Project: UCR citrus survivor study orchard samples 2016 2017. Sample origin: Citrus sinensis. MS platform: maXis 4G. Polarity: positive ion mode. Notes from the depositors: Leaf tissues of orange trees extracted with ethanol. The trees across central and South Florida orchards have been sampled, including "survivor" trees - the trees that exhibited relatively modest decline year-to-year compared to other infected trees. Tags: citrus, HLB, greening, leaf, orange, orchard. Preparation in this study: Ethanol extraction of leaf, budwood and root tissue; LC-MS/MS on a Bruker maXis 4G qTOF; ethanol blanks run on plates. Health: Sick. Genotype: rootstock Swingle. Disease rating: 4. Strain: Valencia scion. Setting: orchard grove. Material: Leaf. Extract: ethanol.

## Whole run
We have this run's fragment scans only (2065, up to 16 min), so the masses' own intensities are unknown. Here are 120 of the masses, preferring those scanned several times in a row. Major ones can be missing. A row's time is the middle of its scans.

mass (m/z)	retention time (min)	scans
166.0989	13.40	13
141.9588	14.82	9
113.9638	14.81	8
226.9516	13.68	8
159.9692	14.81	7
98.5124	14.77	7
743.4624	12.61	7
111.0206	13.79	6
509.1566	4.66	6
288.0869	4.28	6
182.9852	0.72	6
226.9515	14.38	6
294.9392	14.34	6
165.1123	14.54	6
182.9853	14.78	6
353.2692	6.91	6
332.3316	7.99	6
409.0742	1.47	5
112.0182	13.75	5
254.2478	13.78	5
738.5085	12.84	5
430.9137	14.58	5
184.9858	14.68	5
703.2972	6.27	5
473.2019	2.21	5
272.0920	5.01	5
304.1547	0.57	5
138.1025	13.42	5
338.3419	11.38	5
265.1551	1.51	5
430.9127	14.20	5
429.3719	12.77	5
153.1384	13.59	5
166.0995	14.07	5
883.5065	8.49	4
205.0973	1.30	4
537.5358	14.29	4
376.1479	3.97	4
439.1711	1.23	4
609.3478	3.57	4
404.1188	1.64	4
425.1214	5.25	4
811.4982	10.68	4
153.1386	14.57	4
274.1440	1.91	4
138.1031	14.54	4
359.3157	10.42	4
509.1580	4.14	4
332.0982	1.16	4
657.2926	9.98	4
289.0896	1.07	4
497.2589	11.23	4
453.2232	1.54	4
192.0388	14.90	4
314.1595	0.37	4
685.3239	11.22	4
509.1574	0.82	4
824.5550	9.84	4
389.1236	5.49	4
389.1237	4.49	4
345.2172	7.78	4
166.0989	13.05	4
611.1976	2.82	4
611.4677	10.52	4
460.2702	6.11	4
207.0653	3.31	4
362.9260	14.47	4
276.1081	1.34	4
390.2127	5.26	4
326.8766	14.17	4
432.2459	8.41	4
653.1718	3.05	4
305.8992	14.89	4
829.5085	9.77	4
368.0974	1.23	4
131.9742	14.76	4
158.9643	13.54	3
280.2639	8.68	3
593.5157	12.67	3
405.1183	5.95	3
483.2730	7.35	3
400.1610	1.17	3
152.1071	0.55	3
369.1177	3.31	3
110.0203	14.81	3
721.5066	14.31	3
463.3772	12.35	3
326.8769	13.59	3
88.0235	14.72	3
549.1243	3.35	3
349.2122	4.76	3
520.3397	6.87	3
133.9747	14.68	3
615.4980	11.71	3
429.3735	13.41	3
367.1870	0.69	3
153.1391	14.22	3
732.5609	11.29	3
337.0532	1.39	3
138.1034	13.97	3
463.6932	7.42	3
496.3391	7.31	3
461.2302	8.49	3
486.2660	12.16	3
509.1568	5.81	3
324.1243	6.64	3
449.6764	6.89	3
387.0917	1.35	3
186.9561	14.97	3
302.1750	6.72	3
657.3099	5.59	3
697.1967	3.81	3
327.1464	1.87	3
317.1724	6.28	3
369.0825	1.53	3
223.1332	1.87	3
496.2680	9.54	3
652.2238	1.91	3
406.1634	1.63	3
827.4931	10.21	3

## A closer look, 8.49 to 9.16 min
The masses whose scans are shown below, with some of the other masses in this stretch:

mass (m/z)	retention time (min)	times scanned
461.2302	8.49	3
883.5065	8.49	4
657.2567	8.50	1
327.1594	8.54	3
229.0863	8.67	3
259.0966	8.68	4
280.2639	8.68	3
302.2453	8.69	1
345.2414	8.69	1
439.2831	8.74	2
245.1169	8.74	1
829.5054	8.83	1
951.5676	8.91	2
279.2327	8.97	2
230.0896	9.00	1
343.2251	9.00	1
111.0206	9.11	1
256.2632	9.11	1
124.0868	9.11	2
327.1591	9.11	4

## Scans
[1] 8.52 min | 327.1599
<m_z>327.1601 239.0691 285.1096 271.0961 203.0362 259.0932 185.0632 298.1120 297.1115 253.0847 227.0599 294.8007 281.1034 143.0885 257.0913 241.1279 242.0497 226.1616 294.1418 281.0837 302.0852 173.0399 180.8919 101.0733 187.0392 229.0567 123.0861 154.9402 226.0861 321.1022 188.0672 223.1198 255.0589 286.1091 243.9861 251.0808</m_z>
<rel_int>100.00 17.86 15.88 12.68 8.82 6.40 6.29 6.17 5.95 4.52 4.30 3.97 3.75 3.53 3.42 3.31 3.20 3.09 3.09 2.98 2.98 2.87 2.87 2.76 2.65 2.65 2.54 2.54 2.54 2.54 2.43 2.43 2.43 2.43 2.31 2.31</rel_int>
Best ion formula, uncertain: C20H23O4+.

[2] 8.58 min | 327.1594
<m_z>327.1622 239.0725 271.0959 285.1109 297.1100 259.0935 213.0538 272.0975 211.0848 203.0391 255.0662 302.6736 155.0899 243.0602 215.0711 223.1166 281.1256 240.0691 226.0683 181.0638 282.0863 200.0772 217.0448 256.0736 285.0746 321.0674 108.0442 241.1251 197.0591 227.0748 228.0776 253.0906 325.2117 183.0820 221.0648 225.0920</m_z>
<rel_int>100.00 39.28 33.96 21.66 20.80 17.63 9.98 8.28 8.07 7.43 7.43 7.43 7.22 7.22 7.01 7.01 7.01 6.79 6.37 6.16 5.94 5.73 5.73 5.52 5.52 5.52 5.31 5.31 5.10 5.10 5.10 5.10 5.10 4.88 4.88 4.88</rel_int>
Losses from the precursor: C3H6 to 285.1109, C4H8 to 271.0959.

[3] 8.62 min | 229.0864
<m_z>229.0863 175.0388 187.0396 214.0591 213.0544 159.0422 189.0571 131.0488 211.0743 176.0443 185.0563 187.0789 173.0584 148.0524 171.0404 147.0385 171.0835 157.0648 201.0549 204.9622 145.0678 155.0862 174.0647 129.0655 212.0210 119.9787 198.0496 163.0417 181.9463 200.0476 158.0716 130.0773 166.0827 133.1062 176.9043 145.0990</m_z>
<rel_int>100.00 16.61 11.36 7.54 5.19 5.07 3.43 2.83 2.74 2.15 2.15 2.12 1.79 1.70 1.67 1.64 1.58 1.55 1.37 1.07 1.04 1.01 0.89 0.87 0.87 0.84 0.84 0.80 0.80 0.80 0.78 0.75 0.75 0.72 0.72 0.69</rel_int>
C14H13O3+; most likely C14H12O3 as [M+H]+. No structure assigned. Estimated probability 0.95.
Chance of each structure for C14H12O3 [M+H]+: Seselin, CC1(C)C=Cc2c(ccc3ccc(=O)oc23)O1 19%; Xanthyletin, CC1(C)C=Cc2cc3ccc(=O)oc3cc2O1 11%; other 70%
Assigned peaks: 229.0863 = precursor; 213.0544 = C13H9O3+ (CH4 lost); 211.0743 = C14H11O2+ (H2O lost); 201.0549 = C12H9O3+ (C2H4 lost); 187.0396 = C11H7O3+ (C3H6 lost); 175.0388 = C10H7O3+ (C4H6 lost); 173.0584 = C11H9O2+ (C3H4O lost); 157.0648 = C11H9O+ (C3H4O2 lost); 155.0862 = C12H11+ (C2H2O3 lost); 131.0488 = C9H7O+ (C5H6O2 lost)

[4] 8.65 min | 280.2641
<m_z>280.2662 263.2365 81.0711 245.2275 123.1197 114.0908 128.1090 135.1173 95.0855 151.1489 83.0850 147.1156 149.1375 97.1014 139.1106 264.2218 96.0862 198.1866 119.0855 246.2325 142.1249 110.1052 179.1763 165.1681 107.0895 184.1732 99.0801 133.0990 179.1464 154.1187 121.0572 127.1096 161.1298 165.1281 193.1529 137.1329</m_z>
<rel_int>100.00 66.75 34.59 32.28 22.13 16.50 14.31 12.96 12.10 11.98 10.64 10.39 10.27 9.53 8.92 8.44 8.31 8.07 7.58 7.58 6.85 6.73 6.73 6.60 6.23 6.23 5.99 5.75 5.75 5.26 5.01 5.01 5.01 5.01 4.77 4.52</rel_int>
Ranked ion formulas (unconfirmed): C18H34NO+, score 0.88. If right, neutral C18H33NO, [M+H]+. If C18H34NO+: peaks explained: 263.2365 C18H31O+, 245.2275 C18H29+, 198.1866 C12H24NO+, 165.1281 C11H17O+, 151.1489 C11H19+, 147.1156 C11H15+, 139.1106 C9H15O+, 137.1329 C10H17+, 135.1173 C10H15+, 119.0855 C9H11+, 114.0908 C6H12NO+, 99.0801 C6H11O+, 97.1014 C7H13+, 95.0855 C7H11+, 83.0850 C6H11+, 81.0711 C6H9+. Losses from the precursor: NH3 to 263.2365, H2O + NH3 to 245.2275.

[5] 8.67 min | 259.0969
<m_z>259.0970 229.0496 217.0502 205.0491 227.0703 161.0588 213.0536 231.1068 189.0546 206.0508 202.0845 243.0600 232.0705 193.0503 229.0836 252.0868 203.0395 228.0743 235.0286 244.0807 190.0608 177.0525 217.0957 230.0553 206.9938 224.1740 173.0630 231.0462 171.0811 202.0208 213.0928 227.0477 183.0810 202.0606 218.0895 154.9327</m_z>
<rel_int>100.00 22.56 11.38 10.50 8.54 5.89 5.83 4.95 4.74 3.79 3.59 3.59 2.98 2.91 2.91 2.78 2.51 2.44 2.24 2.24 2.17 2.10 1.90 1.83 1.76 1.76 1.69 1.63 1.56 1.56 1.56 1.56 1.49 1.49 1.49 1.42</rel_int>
C15H15O4+; most likely C15H14O4 as [M+H]+. No structure assigned. Estimated probability 0.70.
Assigned peaks: 259.0970 = precursor; 229.0836 = C14H13O3+ (CH2O lost); 229.0496 = C13H9O4+ (C2H6 lost); 227.0703 = C14H11O3+ (CH4O lost); 217.0502 = C12H9O4+ (C3H6 lost); 213.0536 = C13H9O3+ (C2H6O lost); 205.0491 = C11H9O4+ (C4H6 lost); 193.0503 = C10H9O4+ (C5H6 lost); 189.0546 = C11H9O3+ (C4H6O lost); 183.0810 = C13H11O+ (C2H4O3 lost); 171.0811 = C12H11O+ (C3H4O3 lost); 161.0588 = C10H9O2+ (C5H6O2 lost)

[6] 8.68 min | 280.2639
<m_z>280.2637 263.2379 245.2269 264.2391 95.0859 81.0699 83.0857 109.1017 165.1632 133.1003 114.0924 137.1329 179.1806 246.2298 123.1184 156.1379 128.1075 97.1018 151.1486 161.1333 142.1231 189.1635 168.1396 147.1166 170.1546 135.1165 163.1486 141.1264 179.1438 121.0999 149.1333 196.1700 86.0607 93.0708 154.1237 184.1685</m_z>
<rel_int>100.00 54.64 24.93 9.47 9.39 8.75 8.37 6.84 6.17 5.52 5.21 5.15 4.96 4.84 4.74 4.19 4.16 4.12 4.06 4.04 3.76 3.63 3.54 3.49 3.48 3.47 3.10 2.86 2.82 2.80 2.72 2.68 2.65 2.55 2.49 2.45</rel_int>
Ion formula C18H34NO+; adduct and structure open. Estimated probability 1.00.
Assigned peaks: 280.2637 = precursor; 263.2379 = C18H31O+ (NH3 lost); 245.2269 = C18H29+ (H2O + NH3 lost); 196.1700 = C12H22NO+ (C6H12 lost); 184.1685 = C11H22NO+ (C7H12 lost); 179.1806 = C13H23+; 179.1438 = C12H19O+; 170.1546 = C10H20NO+; 165.1632 = C12H21+; 163.1486 = C12H19+; 156.1379 = C9H18NO+; 154.1237 = C9H16NO+; 151.1486 = C11H19+; 149.1333 = C11H17+; 147.1166 = C11H15+; 142.1231 = C8H16NO+; 141.1264 = C9H17O+; 137.1329 = C10H17+; 135.1165 = C10H15+; 133.1003 = C10H13+; 128.1075 = C7H14NO+; 121.0999 = C9H13+; 114.0924 = C6H12NO+; 109.1017 = C8H13+; 97.1018 = C7H13+; 95.0859 = C7H11+; 93.0708 = C7H9+; 86.0607 = C4H8NO+; 83.0857 = C6H11+; 81.0699 = C6H9+

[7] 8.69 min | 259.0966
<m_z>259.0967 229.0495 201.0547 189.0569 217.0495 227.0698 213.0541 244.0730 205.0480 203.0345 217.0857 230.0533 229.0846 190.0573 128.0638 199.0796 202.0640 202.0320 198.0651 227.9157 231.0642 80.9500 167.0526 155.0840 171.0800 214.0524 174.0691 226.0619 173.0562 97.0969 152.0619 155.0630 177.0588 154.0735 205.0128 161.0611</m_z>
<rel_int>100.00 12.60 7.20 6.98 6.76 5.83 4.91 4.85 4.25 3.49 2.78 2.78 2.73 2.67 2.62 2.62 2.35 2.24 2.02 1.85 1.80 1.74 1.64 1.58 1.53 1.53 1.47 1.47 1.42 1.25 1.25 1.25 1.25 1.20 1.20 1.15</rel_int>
C15H15O4+; most likely C15H14O4 as [M+H]+. No structure assigned. Estimated probability 0.87.
Chance of each structure for C15H14O4 [M+H]+: Xanthoxyletin, COc1c2c(cc3oc(=O)ccc13)OC(C)(C)C=C2 24%; 5-Methoxyseselin, COc1cc2c(c3oc(=O)ccc13)C=CC(C)(C)O2 7%; other 69%
Assigned peaks: 259.0967 = precursor; 231.0642 = C13H11O4+ (C2H4 lost); 229.0846 = C14H13O3+ (CH2O lost); 229.0495 = C13H9O4+ (C2H6 lost); 227.0698 = C14H11O3+ (CH4O lost); 217.0857 = C13H13O3+ (C2H2O lost); 217.0495 = C12H9O4+ (C3H6 lost); 213.0541 = C13H9O3+ (C2H6O lost); 205.0480 = C11H9O4+ (C4H6 lost); 203.0345 = C11H7O4+ (C4H8 lost); 201.0547 = C12H9O3+ (C3H6O lost); 171.0800 = C12H11O+ (C3H4O3 lost); 155.0840 = C12H11+

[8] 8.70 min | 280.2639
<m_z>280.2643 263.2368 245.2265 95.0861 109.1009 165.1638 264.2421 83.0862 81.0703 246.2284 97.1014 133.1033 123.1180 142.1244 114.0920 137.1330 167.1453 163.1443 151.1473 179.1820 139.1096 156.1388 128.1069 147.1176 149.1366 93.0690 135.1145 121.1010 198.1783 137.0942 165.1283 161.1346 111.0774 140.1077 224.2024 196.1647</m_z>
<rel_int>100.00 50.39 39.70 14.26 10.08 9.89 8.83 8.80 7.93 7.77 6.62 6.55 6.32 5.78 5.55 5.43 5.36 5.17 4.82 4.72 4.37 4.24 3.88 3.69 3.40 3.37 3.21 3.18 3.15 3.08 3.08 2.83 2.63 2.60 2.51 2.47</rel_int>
A weak lead: FA 18:2 amide, C18H33NO, [M+H]+. Estimated probability 0.68.
Assigned peaks: 280.2643 = precursor; 263.2368 = C18H31O+ (NH3 lost); 245.2265 = C18H29+ (H2O + NH3 lost); 224.2024 = C14H26NO+ (C4H8 lost); 165.1638 = C12H21+; 165.1283 = C11H17O+; 156.1388 = C9H18NO+; 151.1473 = C11H19+; 147.1176 = C11H15+; 140.1077 = C8H14NO+; 137.1330 = C10H17+; 128.1069 = C7H14NO+; 123.1180 = C9H15+; 121.1010 = C9H13+; 114.0920 = C6H12NO+; 109.1009 = C8H13+; 97.1014 = C7H13+; 95.0861 = C7H11+; 93.0690 = C7H9+; 83.0862 = C6H11+; 81.0703 = C6H9+

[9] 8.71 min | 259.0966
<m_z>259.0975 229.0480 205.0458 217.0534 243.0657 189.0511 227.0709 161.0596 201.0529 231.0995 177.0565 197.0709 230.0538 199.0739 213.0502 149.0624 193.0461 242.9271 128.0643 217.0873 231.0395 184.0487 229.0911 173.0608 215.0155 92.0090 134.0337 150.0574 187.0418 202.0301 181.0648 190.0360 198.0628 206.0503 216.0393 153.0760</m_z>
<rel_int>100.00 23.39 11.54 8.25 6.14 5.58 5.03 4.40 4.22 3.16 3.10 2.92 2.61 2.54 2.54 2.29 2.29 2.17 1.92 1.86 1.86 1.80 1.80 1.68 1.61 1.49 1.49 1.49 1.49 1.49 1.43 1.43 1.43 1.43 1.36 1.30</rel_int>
C15H15O4+; most likely C15H14O4 as [M+H]+. No structure assigned. Estimated probability 0.73.
Chance of each structure for C15H14O4 [M+H]+: 5-Methoxyseselin, COc1cc2c(c3oc(=O)ccc13)C=CC(C)(C)O2 7%; Alloxanthoxyletin, COc1cc2oc(=O)ccc2c2c1C=CC(C)(C)O2 5%; Xanthoxyletin, COc1c2c(cc3oc(=O)ccc13)OC(C)(C)C=C2 3%; other 85%
Assigned peaks: 259.0975 = precursor; 243.0657 = C14H11O4+ (CH4 lost); 231.0995 = C14H15O3+ (CO lost); 229.0480 = C13H9O4+ (C2H6 lost); 227.0709 = C14H11O3+ (CH4O lost); 217.0873 = C13H13O3+ (C2H2O lost); 201.0529 = C12H9O3+ (C3H6O lost); 199.0739 = C13H11O2+ (C2H4O2 lost); 181.0648 = C13H9O+ (C2H6O3 lost); 173.0608 = C11H9O2+ (C4H6O2 lost); 161.0596 = C10H9O2+ (C5H6O2 lost)

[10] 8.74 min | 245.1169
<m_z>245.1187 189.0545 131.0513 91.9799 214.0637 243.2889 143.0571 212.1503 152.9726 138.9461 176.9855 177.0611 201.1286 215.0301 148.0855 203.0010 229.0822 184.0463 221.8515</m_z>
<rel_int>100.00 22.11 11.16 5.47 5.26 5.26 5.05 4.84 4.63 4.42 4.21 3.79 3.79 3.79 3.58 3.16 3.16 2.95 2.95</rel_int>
[M+H]+ of C15H16O3; a weak lead is Osthole, COc1ccc2ccc(=O)oc2c1CC=C(C)C or something close to it.

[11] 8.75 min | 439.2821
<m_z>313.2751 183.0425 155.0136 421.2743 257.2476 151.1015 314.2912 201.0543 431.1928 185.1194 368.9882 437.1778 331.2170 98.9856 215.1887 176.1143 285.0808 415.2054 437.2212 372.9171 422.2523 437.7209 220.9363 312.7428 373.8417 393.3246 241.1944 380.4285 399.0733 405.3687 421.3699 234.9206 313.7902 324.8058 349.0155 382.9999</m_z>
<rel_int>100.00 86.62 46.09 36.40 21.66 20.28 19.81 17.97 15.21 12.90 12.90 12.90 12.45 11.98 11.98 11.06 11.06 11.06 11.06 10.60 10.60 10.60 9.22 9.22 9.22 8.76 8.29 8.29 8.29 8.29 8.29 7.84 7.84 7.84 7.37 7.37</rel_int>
Best ion formula, uncertain: C21H44O7P+.

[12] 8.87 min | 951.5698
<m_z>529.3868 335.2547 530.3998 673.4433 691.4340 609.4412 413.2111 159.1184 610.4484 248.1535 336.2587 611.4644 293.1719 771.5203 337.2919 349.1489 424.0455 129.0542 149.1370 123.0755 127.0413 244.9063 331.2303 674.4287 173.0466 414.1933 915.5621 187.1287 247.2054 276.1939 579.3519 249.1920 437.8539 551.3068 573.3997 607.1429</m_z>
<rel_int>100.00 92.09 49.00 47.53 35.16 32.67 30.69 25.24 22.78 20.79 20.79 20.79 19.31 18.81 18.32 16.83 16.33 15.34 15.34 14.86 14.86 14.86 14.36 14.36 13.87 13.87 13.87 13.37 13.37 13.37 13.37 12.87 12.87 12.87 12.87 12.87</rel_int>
A weak lead: LPA 20:1, C23H45O7P, [2M+Na]+. Another ion of the same compound would help confirm this. Estimated probability 0.62.
Assigned peaks: 247.2054 = C17H27O+; 129.0542 = C6H9O3+

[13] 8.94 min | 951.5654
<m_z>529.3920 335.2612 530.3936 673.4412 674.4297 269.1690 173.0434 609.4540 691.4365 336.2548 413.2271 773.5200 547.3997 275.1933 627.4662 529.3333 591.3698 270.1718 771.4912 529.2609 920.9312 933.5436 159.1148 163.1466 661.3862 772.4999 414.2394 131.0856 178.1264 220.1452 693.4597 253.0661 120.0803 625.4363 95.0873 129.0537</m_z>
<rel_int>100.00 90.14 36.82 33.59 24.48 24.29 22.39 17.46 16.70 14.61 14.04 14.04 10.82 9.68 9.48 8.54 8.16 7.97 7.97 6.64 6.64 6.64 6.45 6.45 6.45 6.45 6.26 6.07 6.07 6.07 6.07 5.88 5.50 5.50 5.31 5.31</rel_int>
Best ion formula, uncertain: C46H90NaO14P2+. Another ion of the same compound would help confirm this. Estimated probability 0.66.
Assigned peaks: 173.0434 = C7H9O5+; 131.0856 = C10H11+; 129.0537 = C6H9O3+

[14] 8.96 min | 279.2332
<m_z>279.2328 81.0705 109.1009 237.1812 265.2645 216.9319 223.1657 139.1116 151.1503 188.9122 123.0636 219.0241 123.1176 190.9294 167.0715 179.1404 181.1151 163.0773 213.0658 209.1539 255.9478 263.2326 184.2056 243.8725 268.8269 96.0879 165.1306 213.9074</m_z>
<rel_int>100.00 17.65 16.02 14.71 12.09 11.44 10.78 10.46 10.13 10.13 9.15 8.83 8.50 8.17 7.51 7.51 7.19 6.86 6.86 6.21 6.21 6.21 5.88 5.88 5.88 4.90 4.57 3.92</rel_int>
Best ion formula, uncertain: C18H31O2+.

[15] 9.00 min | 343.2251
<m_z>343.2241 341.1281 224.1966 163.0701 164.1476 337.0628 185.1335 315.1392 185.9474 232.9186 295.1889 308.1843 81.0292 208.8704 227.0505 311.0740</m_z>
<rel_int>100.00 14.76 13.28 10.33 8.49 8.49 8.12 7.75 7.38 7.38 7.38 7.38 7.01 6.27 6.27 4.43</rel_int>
Best ion formula, uncertain: C20H32NaO3+. Another ion of the same compound would help confirm this.

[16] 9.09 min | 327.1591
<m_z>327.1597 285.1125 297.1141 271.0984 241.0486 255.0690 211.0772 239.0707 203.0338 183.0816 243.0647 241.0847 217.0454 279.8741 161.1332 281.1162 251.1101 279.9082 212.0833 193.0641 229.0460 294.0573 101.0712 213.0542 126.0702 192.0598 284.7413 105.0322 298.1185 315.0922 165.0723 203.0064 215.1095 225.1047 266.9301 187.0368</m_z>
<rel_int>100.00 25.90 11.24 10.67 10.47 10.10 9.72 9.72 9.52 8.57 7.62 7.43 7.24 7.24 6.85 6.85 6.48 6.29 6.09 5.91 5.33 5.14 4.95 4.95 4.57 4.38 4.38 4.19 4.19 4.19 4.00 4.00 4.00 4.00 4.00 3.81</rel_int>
[M+H]+ of C20H22O4; a weak lead is Dentatin, C=CC(C)(C)c1c2c(c(OC)c3ccc(=O)oc13)C=CC(C)(C)O2 or something close to it. Estimated probability 0.51.
Chance of each structure for C20H22O4 [M+H]+: Dentatin, C=CC(C)(C)c1c2c(c(OC)c3ccc(=O)oc13)C=CC(C)(C)O2 39%; C=CC(C)(C)c1c(OC)c2c(c3ccc(=O)oc13)OC(C)(C)C=C2 20%; other 41%
Assigned peaks: 327.1597 = precursor; 297.1141 = C18H17O4+ (C2H6 lost); 285.1125 = C17H17O4+ (C3H6 lost); 281.1162 = C18H17O3+ (C2H6O lost); 271.0984 = C16H15O4+ (C4H8 lost); 243.0647 = C14H11O4+ (C6H12 lost); 241.0847 = C15H13O3+ (C5H10O lost); 241.0486 = C14H9O4+ (C6H14 lost); 239.0707 = C15H11O3+ (C5H12O lost); 213.0542 = C13H9O3+; 203.0338 = C11H7O4+; 193.0641 = C14H9O+; 183.0816 = C13H11O+; 161.1332 = C12H17+; 105.0322 = C7H5O+

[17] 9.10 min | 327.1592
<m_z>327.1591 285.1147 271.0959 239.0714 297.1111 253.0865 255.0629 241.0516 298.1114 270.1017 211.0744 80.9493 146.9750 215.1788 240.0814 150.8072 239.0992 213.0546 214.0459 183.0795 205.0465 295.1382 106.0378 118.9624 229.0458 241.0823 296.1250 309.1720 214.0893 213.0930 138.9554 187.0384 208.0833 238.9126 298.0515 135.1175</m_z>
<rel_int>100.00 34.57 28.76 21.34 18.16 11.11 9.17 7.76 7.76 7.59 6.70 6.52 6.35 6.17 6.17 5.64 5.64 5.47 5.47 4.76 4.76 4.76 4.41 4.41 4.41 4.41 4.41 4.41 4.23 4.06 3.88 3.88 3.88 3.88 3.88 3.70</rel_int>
Ion formula C20H23O4+; adduct and structure open.

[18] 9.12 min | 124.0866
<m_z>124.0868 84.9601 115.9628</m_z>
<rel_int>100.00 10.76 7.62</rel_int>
Best ion formula, uncertain: C6H10N3+. A better scan would help confirm this.

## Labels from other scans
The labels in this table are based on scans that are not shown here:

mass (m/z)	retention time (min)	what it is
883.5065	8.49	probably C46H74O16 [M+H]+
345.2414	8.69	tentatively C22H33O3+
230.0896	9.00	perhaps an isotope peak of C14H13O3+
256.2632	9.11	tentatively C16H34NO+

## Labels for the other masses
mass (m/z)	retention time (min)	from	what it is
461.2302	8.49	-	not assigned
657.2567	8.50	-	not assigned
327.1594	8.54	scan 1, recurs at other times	tentatively C20H23O4+ (perhaps background, or a peak's tail)
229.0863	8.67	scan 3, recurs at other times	probably C14H12O3 [M+H]+ (perhaps background, or a peak's tail)
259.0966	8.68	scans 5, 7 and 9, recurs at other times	probably C15H14O4 [M+H]+ (perhaps background, or a peak's tail)
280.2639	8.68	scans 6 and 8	tentatively FA 18:2 amide, C18H33NO [M+H]+
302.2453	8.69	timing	probably [M+Na]+ of the molecule that gives 280.2639 (tentatively FA 18:2 amide)
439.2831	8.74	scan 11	tentatively C21H44O7P+
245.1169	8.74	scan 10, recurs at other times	tentatively Osthole or an isomer, C15H16O3 [M+H]+ (perhaps background, or a peak's tail)
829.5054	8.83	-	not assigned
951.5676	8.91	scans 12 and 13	tentatively LPA 20:1, C23H45O7P [2M+Na]+
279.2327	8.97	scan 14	tentatively C18H31O2+
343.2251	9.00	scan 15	tentatively C20H32NaO3+
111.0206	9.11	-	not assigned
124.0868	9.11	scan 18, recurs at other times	tentatively C6H10N3+ (perhaps background, or a peak's tail)
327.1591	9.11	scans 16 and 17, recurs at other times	tentatively Dentatin or an isomer, C20H22O4 [M+H]+ (perhaps background, or a peak's tail)

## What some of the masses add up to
- At 8.68 min, 2 masses probably come from one molecule, tentatively FA 18:2 amide (C18H33NO): 280.2639 [M+H]+ and 302.2453 [M+Na]+.